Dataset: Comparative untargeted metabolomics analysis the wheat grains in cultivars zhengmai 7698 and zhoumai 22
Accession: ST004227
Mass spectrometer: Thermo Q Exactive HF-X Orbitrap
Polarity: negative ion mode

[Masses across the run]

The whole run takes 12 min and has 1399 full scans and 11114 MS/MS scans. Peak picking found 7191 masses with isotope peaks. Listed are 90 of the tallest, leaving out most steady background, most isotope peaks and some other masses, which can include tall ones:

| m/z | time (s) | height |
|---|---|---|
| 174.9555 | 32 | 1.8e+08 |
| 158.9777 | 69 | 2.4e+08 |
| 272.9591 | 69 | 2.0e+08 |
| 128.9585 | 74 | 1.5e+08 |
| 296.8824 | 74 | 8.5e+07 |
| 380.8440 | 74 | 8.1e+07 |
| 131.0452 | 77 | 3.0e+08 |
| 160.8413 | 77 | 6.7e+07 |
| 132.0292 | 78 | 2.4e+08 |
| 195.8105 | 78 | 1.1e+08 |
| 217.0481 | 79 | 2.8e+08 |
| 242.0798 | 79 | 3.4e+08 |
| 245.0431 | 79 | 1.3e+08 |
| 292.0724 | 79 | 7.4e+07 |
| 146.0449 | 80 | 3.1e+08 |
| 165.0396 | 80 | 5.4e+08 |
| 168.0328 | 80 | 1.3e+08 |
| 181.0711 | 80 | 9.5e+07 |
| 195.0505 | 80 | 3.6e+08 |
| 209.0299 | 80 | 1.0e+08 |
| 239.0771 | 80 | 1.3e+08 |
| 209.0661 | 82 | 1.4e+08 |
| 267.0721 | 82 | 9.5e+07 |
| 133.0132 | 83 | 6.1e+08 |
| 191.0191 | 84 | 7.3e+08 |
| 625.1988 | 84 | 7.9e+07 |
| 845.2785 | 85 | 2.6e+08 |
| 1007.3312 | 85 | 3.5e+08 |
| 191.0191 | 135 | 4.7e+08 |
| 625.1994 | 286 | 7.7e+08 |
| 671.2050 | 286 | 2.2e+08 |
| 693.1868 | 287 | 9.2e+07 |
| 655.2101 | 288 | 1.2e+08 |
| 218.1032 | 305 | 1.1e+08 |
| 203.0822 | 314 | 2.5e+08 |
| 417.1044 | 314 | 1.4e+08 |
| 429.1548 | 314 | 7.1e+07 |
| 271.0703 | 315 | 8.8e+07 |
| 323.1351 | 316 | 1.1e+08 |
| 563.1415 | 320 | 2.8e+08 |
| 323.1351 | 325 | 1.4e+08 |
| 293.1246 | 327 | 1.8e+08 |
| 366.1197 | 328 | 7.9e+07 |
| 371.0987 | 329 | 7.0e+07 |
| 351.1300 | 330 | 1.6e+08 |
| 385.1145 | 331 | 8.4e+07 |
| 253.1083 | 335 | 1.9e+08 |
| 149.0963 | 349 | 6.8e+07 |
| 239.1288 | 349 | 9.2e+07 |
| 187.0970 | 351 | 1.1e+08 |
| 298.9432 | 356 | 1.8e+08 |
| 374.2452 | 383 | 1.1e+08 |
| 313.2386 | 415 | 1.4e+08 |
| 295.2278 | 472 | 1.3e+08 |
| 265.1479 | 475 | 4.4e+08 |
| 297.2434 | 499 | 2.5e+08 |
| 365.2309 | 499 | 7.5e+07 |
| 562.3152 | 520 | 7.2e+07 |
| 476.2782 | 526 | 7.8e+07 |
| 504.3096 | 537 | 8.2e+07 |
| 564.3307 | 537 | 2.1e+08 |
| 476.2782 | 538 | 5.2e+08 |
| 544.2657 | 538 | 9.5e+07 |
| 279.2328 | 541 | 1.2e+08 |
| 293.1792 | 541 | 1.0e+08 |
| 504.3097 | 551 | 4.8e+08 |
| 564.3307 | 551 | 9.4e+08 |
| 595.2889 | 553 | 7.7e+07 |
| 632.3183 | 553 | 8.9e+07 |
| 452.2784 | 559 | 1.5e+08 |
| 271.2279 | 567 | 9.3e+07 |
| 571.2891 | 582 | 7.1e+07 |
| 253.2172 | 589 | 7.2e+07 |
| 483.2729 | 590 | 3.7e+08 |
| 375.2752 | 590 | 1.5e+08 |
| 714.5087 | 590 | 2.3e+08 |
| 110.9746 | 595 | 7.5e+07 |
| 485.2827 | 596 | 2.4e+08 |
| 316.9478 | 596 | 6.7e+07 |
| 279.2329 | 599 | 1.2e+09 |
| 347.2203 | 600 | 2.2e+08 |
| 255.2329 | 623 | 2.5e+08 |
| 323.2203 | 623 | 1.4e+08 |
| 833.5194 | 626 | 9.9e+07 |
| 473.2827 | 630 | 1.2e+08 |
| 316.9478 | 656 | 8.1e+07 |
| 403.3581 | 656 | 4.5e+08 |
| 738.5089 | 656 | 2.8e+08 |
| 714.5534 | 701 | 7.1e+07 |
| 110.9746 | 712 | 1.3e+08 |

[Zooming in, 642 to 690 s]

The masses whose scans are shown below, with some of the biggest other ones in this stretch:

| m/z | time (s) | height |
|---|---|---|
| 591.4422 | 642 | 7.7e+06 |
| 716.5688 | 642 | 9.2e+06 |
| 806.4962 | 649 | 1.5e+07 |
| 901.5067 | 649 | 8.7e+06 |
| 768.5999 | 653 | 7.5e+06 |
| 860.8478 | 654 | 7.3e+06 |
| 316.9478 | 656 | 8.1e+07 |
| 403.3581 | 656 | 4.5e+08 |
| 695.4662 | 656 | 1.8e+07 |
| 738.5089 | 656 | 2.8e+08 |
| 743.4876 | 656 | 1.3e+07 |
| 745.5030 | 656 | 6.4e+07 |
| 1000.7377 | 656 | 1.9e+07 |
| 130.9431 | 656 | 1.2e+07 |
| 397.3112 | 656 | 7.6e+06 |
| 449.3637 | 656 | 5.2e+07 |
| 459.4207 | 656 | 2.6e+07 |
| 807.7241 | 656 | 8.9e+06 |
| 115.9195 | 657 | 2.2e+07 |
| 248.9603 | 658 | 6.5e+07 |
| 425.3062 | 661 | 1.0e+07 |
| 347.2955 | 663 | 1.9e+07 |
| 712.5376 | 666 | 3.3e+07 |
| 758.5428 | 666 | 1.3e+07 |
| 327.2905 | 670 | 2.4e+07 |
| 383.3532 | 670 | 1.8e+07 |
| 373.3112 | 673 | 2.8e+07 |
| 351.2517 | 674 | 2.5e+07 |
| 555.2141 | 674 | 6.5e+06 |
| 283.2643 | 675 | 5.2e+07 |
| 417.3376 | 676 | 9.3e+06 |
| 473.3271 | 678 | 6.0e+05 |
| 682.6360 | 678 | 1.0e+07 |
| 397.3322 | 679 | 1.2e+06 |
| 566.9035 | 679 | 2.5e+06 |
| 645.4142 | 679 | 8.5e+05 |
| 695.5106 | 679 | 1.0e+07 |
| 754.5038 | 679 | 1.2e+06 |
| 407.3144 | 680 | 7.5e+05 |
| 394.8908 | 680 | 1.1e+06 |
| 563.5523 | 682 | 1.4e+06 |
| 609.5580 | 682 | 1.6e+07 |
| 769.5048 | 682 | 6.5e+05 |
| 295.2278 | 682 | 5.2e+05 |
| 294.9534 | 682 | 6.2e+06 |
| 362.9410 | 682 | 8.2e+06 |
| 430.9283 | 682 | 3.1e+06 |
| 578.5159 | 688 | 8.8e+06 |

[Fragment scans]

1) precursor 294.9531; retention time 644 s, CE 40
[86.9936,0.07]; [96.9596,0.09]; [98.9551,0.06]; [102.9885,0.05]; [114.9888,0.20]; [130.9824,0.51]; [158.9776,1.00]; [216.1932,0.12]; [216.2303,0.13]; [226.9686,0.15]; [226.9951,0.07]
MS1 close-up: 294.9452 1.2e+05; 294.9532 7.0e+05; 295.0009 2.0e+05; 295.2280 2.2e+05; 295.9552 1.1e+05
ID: Reads as inorganic or metal-containing ion.

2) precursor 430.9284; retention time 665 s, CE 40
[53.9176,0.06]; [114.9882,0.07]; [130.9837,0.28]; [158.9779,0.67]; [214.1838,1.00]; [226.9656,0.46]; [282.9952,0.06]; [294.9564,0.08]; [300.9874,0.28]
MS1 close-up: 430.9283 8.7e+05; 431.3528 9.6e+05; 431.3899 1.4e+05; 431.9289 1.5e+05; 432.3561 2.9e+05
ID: Reads as inorganic or metal-containing ion. A better scan would help confirm this. The spectrum may be mixed.

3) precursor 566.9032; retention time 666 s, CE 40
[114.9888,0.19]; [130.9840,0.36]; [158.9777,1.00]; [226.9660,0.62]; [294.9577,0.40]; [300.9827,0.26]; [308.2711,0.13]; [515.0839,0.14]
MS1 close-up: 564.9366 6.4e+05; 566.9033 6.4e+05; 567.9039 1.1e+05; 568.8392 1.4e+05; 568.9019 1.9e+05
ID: Reads as inorganic or metal-containing ion.

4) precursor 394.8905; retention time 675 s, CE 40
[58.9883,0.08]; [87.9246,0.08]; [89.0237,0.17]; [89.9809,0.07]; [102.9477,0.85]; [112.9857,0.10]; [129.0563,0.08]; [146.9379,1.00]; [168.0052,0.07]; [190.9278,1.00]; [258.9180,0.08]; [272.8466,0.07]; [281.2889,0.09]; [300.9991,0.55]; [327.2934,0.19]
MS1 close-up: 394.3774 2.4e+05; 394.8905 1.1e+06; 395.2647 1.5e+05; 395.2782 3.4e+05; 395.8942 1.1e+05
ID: Reads as inorganic or metal-containing ion.

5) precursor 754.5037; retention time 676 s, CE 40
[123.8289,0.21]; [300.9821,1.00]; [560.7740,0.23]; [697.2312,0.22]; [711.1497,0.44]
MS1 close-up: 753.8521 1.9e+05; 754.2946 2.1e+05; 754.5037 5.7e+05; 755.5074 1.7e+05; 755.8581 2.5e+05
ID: Ion formula probably C41H73NO9P-. Another ion of the same compound would help confirm this. Much of the strong signal is not assigned to this ion.

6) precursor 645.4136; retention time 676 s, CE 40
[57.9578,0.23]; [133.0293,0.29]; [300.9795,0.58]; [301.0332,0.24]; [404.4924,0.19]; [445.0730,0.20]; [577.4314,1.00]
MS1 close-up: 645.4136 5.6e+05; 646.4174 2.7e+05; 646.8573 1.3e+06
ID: Ion formula probably C39H58NaO6-. Another ion of the same compound would help confirm this. Much of the strong signal is not assigned to this ion.

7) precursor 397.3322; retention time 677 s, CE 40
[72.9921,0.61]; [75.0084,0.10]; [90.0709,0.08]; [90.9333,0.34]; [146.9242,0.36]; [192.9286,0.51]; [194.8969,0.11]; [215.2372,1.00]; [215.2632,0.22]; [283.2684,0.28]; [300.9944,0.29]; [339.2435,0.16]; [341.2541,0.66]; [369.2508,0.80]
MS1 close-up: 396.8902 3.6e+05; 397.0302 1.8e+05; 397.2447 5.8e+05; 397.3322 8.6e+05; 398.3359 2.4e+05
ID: Unassigned. The spectrum may be mixed.

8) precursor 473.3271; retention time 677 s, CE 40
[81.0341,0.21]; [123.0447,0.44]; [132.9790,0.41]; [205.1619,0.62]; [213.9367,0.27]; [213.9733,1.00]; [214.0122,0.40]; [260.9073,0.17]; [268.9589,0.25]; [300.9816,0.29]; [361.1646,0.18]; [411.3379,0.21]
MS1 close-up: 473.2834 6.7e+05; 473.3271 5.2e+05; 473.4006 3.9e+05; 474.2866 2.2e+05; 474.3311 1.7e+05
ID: Ion formula probably C29H45O5-. A better scan would help confirm this. The spectrum may be mixed.

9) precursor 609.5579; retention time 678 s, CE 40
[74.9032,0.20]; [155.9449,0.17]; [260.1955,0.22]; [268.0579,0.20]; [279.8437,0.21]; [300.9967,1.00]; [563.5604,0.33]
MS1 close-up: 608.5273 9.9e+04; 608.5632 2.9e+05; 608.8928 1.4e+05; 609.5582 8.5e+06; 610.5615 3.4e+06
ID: Ion formula probably C37H73N2O4-. A better scan would help confirm this. Much of the strong signal is not assigned to this ion.

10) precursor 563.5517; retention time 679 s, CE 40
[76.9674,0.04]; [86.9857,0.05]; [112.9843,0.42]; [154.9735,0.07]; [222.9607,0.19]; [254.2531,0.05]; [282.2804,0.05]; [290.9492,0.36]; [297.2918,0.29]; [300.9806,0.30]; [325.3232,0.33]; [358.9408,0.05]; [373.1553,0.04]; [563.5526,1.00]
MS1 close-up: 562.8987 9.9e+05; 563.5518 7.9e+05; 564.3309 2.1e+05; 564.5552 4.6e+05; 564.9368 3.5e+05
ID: Reads as inorganic or metal-containing ion. The spectrum may be mixed.

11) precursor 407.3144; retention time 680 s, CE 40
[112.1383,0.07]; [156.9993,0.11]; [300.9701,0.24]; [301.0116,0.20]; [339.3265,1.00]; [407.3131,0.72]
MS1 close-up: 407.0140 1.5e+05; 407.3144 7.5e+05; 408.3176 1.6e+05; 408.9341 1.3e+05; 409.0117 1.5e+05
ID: Ion formula probably C23H44NaO4-. Another ion of the same compound would help confirm this.

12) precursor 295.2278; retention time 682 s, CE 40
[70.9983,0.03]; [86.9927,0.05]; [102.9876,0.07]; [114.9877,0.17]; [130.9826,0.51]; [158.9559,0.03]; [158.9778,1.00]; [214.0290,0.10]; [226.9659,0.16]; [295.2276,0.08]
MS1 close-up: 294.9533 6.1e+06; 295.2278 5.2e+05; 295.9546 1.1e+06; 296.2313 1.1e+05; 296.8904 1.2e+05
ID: Ion formula probably C18H31O3-. Much of the strong signal is not assigned to this ion. The spectrum may be mixed.

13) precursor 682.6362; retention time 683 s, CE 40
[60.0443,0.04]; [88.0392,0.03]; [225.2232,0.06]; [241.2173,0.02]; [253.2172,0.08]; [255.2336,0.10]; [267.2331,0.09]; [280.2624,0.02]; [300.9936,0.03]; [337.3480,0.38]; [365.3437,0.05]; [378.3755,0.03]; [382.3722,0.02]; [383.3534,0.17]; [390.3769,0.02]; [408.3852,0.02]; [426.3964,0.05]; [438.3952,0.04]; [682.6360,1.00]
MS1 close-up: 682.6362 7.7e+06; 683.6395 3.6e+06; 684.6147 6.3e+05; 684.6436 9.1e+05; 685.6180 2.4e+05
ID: No annotation.

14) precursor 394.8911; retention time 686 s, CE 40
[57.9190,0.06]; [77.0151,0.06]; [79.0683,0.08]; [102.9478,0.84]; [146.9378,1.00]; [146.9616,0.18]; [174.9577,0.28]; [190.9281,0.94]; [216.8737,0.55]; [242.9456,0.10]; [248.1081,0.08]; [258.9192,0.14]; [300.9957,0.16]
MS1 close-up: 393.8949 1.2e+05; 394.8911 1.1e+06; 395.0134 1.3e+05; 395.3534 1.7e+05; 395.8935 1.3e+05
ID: Reads as inorganic or metal-containing ion.

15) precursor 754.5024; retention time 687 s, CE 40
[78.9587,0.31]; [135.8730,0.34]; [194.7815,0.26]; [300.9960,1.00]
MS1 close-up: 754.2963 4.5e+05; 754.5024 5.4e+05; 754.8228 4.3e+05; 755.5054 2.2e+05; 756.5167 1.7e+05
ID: Ion formula probably C41H73NO9P-. The spectrum may be mixed.

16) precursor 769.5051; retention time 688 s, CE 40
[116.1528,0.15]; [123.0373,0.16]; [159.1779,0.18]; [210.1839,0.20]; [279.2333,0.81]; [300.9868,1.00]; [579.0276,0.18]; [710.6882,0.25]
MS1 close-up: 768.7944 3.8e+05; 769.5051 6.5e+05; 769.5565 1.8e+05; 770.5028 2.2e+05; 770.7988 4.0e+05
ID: Ion formula probably C42H74O10P-. Much of the strong signal is not assigned to this ion.

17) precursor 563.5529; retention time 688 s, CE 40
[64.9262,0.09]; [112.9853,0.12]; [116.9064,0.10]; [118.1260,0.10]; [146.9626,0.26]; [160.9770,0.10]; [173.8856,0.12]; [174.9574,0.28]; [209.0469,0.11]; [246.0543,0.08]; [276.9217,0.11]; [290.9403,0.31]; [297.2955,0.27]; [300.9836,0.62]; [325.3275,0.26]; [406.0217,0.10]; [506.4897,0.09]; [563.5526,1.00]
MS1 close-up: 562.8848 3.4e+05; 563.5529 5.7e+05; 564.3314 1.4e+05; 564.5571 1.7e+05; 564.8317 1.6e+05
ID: Reads as inorganic or metal-containing ion.

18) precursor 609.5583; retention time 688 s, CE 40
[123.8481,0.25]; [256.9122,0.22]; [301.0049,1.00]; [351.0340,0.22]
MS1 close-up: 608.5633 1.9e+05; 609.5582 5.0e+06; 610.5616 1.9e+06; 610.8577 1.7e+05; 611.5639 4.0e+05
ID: Ion formula probably C37H73N2O4-. A better scan would help confirm this. Much of the strong signal is not assigned to this ion.

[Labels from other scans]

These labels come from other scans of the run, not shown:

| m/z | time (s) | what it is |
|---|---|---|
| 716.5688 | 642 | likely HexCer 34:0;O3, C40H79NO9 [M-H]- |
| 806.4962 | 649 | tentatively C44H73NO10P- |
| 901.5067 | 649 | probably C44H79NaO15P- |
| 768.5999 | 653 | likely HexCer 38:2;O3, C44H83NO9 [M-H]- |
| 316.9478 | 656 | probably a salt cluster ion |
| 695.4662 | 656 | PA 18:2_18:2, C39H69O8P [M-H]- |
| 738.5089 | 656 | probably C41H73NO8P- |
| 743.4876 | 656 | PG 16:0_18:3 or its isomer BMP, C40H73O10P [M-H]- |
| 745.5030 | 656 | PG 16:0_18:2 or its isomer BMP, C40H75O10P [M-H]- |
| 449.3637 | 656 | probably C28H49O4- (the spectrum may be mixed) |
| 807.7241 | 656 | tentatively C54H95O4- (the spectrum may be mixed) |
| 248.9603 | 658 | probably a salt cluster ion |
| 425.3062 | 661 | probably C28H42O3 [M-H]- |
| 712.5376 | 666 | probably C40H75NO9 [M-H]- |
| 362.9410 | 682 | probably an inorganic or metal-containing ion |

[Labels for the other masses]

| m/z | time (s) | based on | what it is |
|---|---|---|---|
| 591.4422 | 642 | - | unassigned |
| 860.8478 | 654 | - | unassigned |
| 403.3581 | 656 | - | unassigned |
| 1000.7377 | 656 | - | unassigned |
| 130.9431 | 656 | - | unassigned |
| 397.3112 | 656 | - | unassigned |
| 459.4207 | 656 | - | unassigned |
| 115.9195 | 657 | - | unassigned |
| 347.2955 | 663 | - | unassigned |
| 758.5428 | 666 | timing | probably [M+HCOO]- of the molecule that gives 712.5376 (C40H75NO9) |
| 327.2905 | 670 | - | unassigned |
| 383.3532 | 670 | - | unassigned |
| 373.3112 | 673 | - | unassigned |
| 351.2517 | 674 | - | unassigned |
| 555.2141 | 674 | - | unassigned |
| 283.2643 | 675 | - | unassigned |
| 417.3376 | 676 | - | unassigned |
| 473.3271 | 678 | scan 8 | tentatively C29H45O5- (the spectrum may be mixed) |
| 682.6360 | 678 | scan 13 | unassigned |
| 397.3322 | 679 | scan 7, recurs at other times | unassigned (perhaps background, or a peak's tail) |
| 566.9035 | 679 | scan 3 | probably an inorganic or metal-containing ion |
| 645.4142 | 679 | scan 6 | tentatively C39H58NaO6- (the spectrum may be mixed) |
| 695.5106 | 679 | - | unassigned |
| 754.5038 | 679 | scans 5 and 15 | tentatively C41H73NO9P- (the spectrum may be mixed) |
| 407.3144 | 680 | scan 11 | tentatively C23H44NaO4- |
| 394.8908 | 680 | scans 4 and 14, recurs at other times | probably an inorganic or metal-containing ion (perhaps background, or a peak's tail) |
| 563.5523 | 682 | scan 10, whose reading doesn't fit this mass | unassigned |
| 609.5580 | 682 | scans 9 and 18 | tentatively C37H73N2O4- (the spectrum may be mixed) |
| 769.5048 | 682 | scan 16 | tentatively C42H74O10P- (the spectrum may be mixed) |
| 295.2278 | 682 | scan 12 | tentatively C18H31O3- (the spectrum may be mixed) |
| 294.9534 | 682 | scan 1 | probably an inorganic or metal-containing ion |
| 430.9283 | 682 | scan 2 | probably an inorganic or metal-containing ion |
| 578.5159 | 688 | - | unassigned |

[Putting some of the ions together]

- At 666 s, 2 masses probably come from one molecule, C40H75NO9: 712.5376 [M-H]- and 758.5428 [M+HCOO]-.